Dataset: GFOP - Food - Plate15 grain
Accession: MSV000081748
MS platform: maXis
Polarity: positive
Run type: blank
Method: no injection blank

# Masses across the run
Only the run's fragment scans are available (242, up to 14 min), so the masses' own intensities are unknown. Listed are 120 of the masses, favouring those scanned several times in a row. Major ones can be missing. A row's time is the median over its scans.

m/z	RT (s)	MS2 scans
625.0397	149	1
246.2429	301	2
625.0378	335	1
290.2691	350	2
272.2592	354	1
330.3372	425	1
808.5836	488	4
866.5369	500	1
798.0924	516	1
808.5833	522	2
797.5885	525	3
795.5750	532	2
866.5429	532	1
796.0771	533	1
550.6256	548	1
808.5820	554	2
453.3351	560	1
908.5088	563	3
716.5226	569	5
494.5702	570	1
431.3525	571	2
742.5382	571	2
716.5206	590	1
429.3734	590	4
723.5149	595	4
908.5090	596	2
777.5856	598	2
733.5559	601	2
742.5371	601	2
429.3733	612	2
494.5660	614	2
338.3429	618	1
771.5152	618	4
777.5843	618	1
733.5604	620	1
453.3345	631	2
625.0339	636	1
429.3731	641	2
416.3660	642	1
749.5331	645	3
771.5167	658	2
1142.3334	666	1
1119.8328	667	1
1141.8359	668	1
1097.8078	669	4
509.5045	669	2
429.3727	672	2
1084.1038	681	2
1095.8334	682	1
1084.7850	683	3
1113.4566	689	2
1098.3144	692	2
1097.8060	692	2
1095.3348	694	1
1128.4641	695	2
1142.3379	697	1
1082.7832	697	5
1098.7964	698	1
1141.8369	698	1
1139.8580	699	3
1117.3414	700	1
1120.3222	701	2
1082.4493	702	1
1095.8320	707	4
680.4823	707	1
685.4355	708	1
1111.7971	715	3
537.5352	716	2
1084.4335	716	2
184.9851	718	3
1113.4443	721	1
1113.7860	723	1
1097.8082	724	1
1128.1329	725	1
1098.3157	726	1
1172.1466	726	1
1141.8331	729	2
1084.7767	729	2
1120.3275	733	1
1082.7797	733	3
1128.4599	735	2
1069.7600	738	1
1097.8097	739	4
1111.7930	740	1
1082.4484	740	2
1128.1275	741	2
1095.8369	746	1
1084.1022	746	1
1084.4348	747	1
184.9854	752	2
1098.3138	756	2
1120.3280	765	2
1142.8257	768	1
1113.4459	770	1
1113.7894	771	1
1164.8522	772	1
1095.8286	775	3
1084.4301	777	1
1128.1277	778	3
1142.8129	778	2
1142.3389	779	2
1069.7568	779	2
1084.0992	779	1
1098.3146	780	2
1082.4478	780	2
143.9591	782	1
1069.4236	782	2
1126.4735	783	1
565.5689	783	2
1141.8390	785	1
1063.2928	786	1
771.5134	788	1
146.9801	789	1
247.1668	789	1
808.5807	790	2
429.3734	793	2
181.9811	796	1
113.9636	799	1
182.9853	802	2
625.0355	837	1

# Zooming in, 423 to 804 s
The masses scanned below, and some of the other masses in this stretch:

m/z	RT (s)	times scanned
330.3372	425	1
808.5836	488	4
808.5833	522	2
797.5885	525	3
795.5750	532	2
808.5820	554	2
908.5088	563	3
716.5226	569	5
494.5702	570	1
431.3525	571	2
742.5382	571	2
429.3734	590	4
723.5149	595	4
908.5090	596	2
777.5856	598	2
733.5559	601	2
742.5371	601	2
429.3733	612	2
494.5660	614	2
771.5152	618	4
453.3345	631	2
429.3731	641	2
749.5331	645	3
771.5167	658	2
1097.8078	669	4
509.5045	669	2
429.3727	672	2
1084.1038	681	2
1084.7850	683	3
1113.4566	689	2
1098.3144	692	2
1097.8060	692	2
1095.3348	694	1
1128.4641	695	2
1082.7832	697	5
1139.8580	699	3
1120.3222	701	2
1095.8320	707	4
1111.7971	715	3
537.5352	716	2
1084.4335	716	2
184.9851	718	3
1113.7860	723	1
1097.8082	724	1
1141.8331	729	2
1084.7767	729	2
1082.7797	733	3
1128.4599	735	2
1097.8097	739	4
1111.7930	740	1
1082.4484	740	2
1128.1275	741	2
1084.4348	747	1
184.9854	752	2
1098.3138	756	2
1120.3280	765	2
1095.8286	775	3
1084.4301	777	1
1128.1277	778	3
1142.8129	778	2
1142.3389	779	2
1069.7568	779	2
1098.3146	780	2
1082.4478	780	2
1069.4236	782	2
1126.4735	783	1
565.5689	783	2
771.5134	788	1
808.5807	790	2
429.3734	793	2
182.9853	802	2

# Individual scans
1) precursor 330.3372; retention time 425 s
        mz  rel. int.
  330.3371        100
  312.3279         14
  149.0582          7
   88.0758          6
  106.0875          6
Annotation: Ion formula probably C20H44NO2+.

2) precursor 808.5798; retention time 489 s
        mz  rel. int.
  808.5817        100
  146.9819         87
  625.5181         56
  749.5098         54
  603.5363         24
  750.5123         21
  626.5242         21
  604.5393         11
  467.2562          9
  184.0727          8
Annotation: C44H84NNaO8P+; most likely C44H84NO8P as [M+Na]+. No structure assigned.
Peak formulas, by exact mass:
  146.9819 C2H5NaO4P+
  603.5363 C39H71O4+
  749.5098 C41H75NaO8P+ (loss of C3H9N)
  808.5817 precursor

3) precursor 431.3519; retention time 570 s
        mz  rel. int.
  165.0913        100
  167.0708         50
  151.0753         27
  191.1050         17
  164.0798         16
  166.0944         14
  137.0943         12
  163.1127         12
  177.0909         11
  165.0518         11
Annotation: Tentative formulas, best first: C28H47O3+ 0.68. Assuming C28H47O3+: peaks explained: 177.0909 C11H13O2+, 167.0708 C9H11O3+, 165.0913 C10H13O2+, 151.0753 C9H11O2+.

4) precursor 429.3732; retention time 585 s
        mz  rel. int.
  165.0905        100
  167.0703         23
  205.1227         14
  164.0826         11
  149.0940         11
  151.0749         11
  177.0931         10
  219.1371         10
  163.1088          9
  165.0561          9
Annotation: The ion is C29H49O2+. A better scan would help confirm this.
Peak formulas, by exact mass:
  151.0749 C9H11O2+
  164.0826 C10H12O2+•
  165.0905 C10H13O2+
  205.1227 C13H17O2+
  219.1371 C14H19O2+

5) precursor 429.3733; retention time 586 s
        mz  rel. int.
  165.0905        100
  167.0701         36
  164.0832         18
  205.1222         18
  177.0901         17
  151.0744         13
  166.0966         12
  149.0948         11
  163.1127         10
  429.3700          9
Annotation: The ion is C29H49O2+. A better scan would help confirm this.
Peak formulas, by exact mass:
  151.0744 C9H11O2+
  163.1127 C11H15O+
  164.0832 C10H12O2+•
  165.0905 C10H13O2+
  177.0901 C11H13O2+
  205.1222 C13H17O2+
  429.3700 precursor

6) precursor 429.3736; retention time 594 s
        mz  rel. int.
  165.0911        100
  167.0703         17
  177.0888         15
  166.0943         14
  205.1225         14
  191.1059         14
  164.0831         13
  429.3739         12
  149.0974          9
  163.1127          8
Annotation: The ion is C29H49O2+. A better scan would help confirm this.
Peak formulas, by exact mass:
  164.0831 C10H12O2+•
  165.0911 C10H13O2+
  191.1059 C12H15O2+
  205.1225 C13H17O2+
  429.3739 precursor

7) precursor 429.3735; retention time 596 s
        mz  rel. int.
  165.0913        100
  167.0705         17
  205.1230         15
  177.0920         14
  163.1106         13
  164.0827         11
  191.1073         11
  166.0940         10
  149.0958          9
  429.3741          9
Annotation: Ion formula probably C29H49O2+.
Peak formulas, by exact mass:
  149.0958 C10H13O+
  164.0827 C10H12O2+•
  165.0913 C10H13O2+
  191.1073 C12H15O2+
  205.1230 C13H17O2+
  429.3741 precursor

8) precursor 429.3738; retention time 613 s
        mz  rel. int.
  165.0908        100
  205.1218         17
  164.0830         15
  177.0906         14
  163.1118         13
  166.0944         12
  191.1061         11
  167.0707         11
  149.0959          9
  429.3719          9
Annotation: C29H49O2+; most likely C29H48O2 as [M+H]+. No structure assigned. Class: Prenol lipids.
Peak formulas, by exact mass:
  149.0959 C10H13O+
  163.1118 C11H15O+
  164.0830 C10H12O2+•
  165.0908 C10H13O2+
  177.0906 C11H13O2+
  191.1061 C12H15O2+
  205.1218 C13H17O2+
  429.3719 precursor

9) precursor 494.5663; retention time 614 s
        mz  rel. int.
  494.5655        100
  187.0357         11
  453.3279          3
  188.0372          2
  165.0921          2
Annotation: Ion formula probably C34H72N+.

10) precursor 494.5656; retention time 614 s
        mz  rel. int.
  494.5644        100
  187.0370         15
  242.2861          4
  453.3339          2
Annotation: Ion formula probably C34H72N+.

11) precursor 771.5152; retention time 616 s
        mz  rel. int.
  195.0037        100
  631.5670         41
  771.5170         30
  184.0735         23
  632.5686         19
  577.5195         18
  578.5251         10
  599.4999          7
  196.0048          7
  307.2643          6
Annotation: Ion formula probably C40H77NaO10P+.
Peak formulas, by exact mass:
  195.0037 C3H9NaO6P+
  771.5170 precursor

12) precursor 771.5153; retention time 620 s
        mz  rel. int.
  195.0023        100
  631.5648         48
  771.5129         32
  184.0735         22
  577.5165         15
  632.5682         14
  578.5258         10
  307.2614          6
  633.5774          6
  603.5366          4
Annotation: Ion formula probably C40H77NaO10P+.
Peak formulas, by exact mass:
  195.0023 C3H9NaO6P+
  603.5366 C39H71O4+
  631.5648 C39H76NaO4+ (loss of CHO6P)
  771.5129 precursor

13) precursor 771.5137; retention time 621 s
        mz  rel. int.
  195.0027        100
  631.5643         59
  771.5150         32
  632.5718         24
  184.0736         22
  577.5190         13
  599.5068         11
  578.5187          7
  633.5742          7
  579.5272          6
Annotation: Ion formula probably C40H77NaO10P+.
Peak formulas, by exact mass:
  195.0027 C3H9NaO6P+
  631.5643 C39H76NaO4+ (loss of CHO6P)
  771.5150 precursor

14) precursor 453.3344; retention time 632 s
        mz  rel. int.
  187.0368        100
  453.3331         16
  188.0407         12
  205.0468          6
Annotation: Ion formula probably C28H46NaO3+.
Structure candidates for C28H46O3 [M+Na]+, most likely first:
  Cc1c(O)cc2c(c1C=O)OC(C)(CCCC(C)CCCC(C)CCCC(C)C)CC2 (11%)
  Cc1cc(O)c(C=O)c2c1OC(C)(CCCC(C)CCCC(C)CCCC(C)C)CC2 (10%)
  CC(=O)c1c(O)ccc2c1OC(C)(CCCC(C)CCCC(C)CCCC(C)C)CC2 (6%)
  CC(=O)c1cc2c(cc1O)OC(C)(CCCC(C)CCCC(C)CCCC(C)C)CC2 (4%)
  not listed (69%)
Peak formulas, by exact mass:
  187.0368 C9H8NaO3+
  453.3331 precursor

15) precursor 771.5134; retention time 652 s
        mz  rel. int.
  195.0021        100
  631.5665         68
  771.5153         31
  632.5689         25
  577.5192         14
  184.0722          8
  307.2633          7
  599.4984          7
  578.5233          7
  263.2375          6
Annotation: Ion formula probably C40H77NaO10P+.
Peak formulas, by exact mass:
  195.0021 C3H9NaO6P+
  599.4984 C37H68NaO4+ (loss of C3H9O6P)
  631.5665 C39H76NaO4+ (loss of CHO6P)
  771.5153 precursor

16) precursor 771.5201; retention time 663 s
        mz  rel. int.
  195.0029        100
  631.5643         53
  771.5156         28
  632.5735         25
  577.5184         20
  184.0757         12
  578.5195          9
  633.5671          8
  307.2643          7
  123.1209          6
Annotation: Ion formula probably C40H77NaO10P+.
Peak formulas, by exact mass:
  195.0029 C3H9NaO6P+
  631.5643 C39H76NaO4+ (loss of CHO6P)
  771.5156 precursor

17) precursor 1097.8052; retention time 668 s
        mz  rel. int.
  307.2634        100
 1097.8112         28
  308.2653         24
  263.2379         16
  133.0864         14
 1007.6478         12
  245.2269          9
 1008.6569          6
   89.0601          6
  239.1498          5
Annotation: By mass alone: 133.0864 C6H13O3+, 89.0601 C4H9O2+.

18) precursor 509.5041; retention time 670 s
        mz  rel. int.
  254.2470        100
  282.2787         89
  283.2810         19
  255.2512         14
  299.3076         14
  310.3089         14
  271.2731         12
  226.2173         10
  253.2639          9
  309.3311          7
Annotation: Tentatively N-[2-(tetradecanoylamino)ethyl]hexadecanamide, CCCCCCCCCCCCCCCC(=O)NCCNC(=O)CCCCCCCCCCCCC or a related isomer (C32H64N2O2, [M+H]+). Class: Fatty Acyls.
Peak formulas, by exact mass:
  226.2173 C14H28NO+
  253.2639 C16H33N2+
  254.2470 C16H32NO+
  271.2731 C16H35N2O+
  282.2787 C18H36NO+
  310.3089 C20H40NO+ (loss of C12H25NO)

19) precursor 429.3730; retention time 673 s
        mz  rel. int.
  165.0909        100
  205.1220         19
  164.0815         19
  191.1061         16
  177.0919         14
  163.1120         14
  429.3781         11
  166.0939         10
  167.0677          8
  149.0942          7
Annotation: C29H49O2+; most likely C29H48O2 as [M+H]+. No structure assigned.
Peak formulas, by exact mass:
  163.1120 C11H15O+
  165.0909 C10H13O2+
  177.0919 C11H13O2+
  191.1061 C12H15O2+
  205.1220 C13H17O2+

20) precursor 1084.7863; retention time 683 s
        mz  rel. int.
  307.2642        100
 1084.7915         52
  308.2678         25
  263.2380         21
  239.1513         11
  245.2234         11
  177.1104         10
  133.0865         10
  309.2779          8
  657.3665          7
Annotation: By mass alone: 133.0865 C6H13O3+.

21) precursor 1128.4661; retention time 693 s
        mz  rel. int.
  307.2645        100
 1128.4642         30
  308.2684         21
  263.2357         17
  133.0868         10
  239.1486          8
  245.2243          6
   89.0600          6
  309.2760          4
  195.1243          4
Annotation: By mass alone: 133.0868 C6H13O3+, 89.0600 C4H9O2+.

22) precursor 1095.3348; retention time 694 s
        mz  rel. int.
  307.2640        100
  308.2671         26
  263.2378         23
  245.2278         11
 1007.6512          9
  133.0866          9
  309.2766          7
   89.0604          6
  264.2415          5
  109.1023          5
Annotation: By mass alone: 133.0866 C6H13O3+, 89.0604 C4H9O2+.

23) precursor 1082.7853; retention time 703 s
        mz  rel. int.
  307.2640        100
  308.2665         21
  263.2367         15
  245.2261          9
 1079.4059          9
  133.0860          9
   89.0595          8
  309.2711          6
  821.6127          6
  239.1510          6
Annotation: By mass alone: 133.0860 C6H13O3+, 89.0595 C4H9O2+.

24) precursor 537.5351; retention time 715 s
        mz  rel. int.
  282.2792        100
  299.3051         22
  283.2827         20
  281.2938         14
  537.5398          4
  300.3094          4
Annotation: Tentatively N-[2-(hexadecanoylamino)ethyl]hexadecanamide, CCCCCCCCCCCCCCCC(=O)NCCNC(=O)CCCCCCCCCCCCCCC or a related isomer (C34H68N2O2, [M+H]+). Class: Fatty Acyls.
Peak formulas, by exact mass:
  281.2938 C18H37N2+
  282.2792 C18H36NO+
  299.3051 C18H39N2O+
  537.5398 precursor

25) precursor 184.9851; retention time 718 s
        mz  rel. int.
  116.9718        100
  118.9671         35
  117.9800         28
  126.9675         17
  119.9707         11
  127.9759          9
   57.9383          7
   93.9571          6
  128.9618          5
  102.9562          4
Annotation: Reads as inorganic or metal-containing ion.

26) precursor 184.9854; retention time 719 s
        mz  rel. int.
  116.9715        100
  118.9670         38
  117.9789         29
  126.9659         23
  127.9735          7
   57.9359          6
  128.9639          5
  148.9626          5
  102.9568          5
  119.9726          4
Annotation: Reads as inorganic or metal-containing ion.

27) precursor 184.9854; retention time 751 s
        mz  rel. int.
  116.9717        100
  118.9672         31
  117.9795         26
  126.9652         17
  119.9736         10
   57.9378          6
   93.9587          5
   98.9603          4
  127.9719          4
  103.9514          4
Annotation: Reads as inorganic or metal-containing ion.

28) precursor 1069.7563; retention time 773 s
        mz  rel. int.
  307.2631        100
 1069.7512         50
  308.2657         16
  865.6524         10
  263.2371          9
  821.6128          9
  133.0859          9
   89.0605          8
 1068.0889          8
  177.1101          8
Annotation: By mass alone: 133.0859 C6H13O3+, 89.0605 C4H9O2+.

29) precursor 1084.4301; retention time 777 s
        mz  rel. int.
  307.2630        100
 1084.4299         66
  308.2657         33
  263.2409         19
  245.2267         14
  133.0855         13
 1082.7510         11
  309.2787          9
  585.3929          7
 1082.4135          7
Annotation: Unassigned.

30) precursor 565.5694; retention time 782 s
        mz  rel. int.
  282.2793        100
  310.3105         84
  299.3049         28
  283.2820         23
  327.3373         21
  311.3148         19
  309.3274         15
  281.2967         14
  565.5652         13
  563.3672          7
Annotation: Tentatively N-[2-(hexadecanoylamino)ethyl]octadecanamide, CCCCCCCCCCCCCCCCCC(=O)NCCNC(=O)CCCCCCCCCCCCCCC or a related isomer (C36H72N2O2, [M+H]+).
Peak formulas, by exact mass:
  282.2793 C18H36NO+
  299.3049 C18H39N2O+
  309.3274 C20H41N2+
  310.3105 C20H40NO+
  327.3373 C20H43N2O+
  565.5652 precursor

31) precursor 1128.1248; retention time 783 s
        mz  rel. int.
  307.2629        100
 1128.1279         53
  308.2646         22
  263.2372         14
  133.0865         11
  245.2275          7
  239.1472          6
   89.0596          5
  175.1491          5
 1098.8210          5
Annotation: By mass alone: 133.0865 C6H13O3+, 89.0596 C4H9O2+.

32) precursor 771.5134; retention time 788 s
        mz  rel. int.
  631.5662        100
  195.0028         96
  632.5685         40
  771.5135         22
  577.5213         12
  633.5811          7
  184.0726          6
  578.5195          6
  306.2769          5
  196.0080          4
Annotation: Ion formula probably C40H77NaO10P+.
Peak formulas, by exact mass:
  195.0028 C3H9NaO6P+
  577.5213 C37H69O4+ (loss of C3H8NaO6P)
  631.5662 C39H76NaO4+ (loss of CHO6P)
  771.5135 precursor

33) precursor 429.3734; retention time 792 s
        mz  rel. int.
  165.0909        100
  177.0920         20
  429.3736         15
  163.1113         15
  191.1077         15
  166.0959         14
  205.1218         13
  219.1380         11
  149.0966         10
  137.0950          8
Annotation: C29H49O2+; most likely C29H48O2 as [M+H]+. No structure assigned.
Peak formulas, by exact mass:
  149.0966 C10H13O+
  163.1113 C11H15O+
  165.0909 C10H13O2+
  205.1218 C13H17O2+
  219.1380 C14H19O2+
  429.3736 precursor

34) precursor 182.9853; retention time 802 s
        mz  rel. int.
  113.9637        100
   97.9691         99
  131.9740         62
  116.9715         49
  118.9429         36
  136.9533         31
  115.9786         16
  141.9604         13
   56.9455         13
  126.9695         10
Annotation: Reads as inorganic or metal-containing ion.

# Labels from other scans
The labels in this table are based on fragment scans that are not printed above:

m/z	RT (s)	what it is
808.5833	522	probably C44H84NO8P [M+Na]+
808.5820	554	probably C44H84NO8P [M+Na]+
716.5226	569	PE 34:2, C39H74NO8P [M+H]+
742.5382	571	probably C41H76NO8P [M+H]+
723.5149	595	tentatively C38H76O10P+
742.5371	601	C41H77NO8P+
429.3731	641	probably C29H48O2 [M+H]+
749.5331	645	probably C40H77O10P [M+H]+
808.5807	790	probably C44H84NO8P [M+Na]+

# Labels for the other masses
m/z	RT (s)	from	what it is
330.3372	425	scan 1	tentatively C20H44NO2+
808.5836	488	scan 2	probably C44H84NO8P [M+Na]+
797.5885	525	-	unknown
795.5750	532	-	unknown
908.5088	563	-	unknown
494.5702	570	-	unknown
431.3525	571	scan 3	unknown
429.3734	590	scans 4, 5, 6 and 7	probably C29H49O2+
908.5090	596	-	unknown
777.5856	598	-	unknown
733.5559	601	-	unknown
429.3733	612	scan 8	probably C29H48O2 [M+H]+
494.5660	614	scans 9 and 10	tentatively C34H72N+
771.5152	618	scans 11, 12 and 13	tentatively C40H77NaO10P+
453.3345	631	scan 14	tentatively C28H46NaO3+
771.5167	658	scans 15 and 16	tentatively C40H77NaO10P+
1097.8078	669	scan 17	unknown
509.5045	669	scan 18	tentatively N-[2-(tetradecanoylamino)ethyl]hexadecanamide or an isomer, C32H64N2O2 [M+H]+, usually a lab contaminant
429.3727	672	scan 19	probably C29H48O2 [M+H]+
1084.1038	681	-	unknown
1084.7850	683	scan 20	unknown
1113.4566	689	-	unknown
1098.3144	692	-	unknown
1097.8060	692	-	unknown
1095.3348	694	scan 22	unknown
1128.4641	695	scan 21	unknown
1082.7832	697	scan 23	unknown
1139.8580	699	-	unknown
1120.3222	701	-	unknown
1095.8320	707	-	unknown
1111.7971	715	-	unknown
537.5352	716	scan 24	tentatively N-[2-(hexadecanoylamino)ethyl]hexadecanamide or an isomer, C34H68N2O2 [M+H]+, usually a lab contaminant
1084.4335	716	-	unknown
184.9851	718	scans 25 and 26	probably an inorganic or metal-containing ion
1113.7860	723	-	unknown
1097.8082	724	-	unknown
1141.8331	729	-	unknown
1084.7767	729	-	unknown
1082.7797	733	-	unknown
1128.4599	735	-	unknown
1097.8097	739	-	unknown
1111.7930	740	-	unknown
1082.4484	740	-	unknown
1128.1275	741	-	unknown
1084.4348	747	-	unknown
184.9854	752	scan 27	probably an inorganic or metal-containing ion
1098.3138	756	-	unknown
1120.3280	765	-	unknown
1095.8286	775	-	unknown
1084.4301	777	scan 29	unknown
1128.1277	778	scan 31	unknown
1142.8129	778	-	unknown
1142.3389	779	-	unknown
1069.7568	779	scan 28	unknown
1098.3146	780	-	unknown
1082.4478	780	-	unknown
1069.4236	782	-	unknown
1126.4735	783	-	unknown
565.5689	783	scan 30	tentatively N-[2-(hexadecanoylamino)ethyl]octadecanamide or an isomer, C36H72N2O2 [M+H]+, usually a lab contaminant
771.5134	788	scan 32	tentatively C40H77NaO10P+
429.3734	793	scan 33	probably C29H48O2 [M+H]+
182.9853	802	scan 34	probably an inorganic or metal-containing ion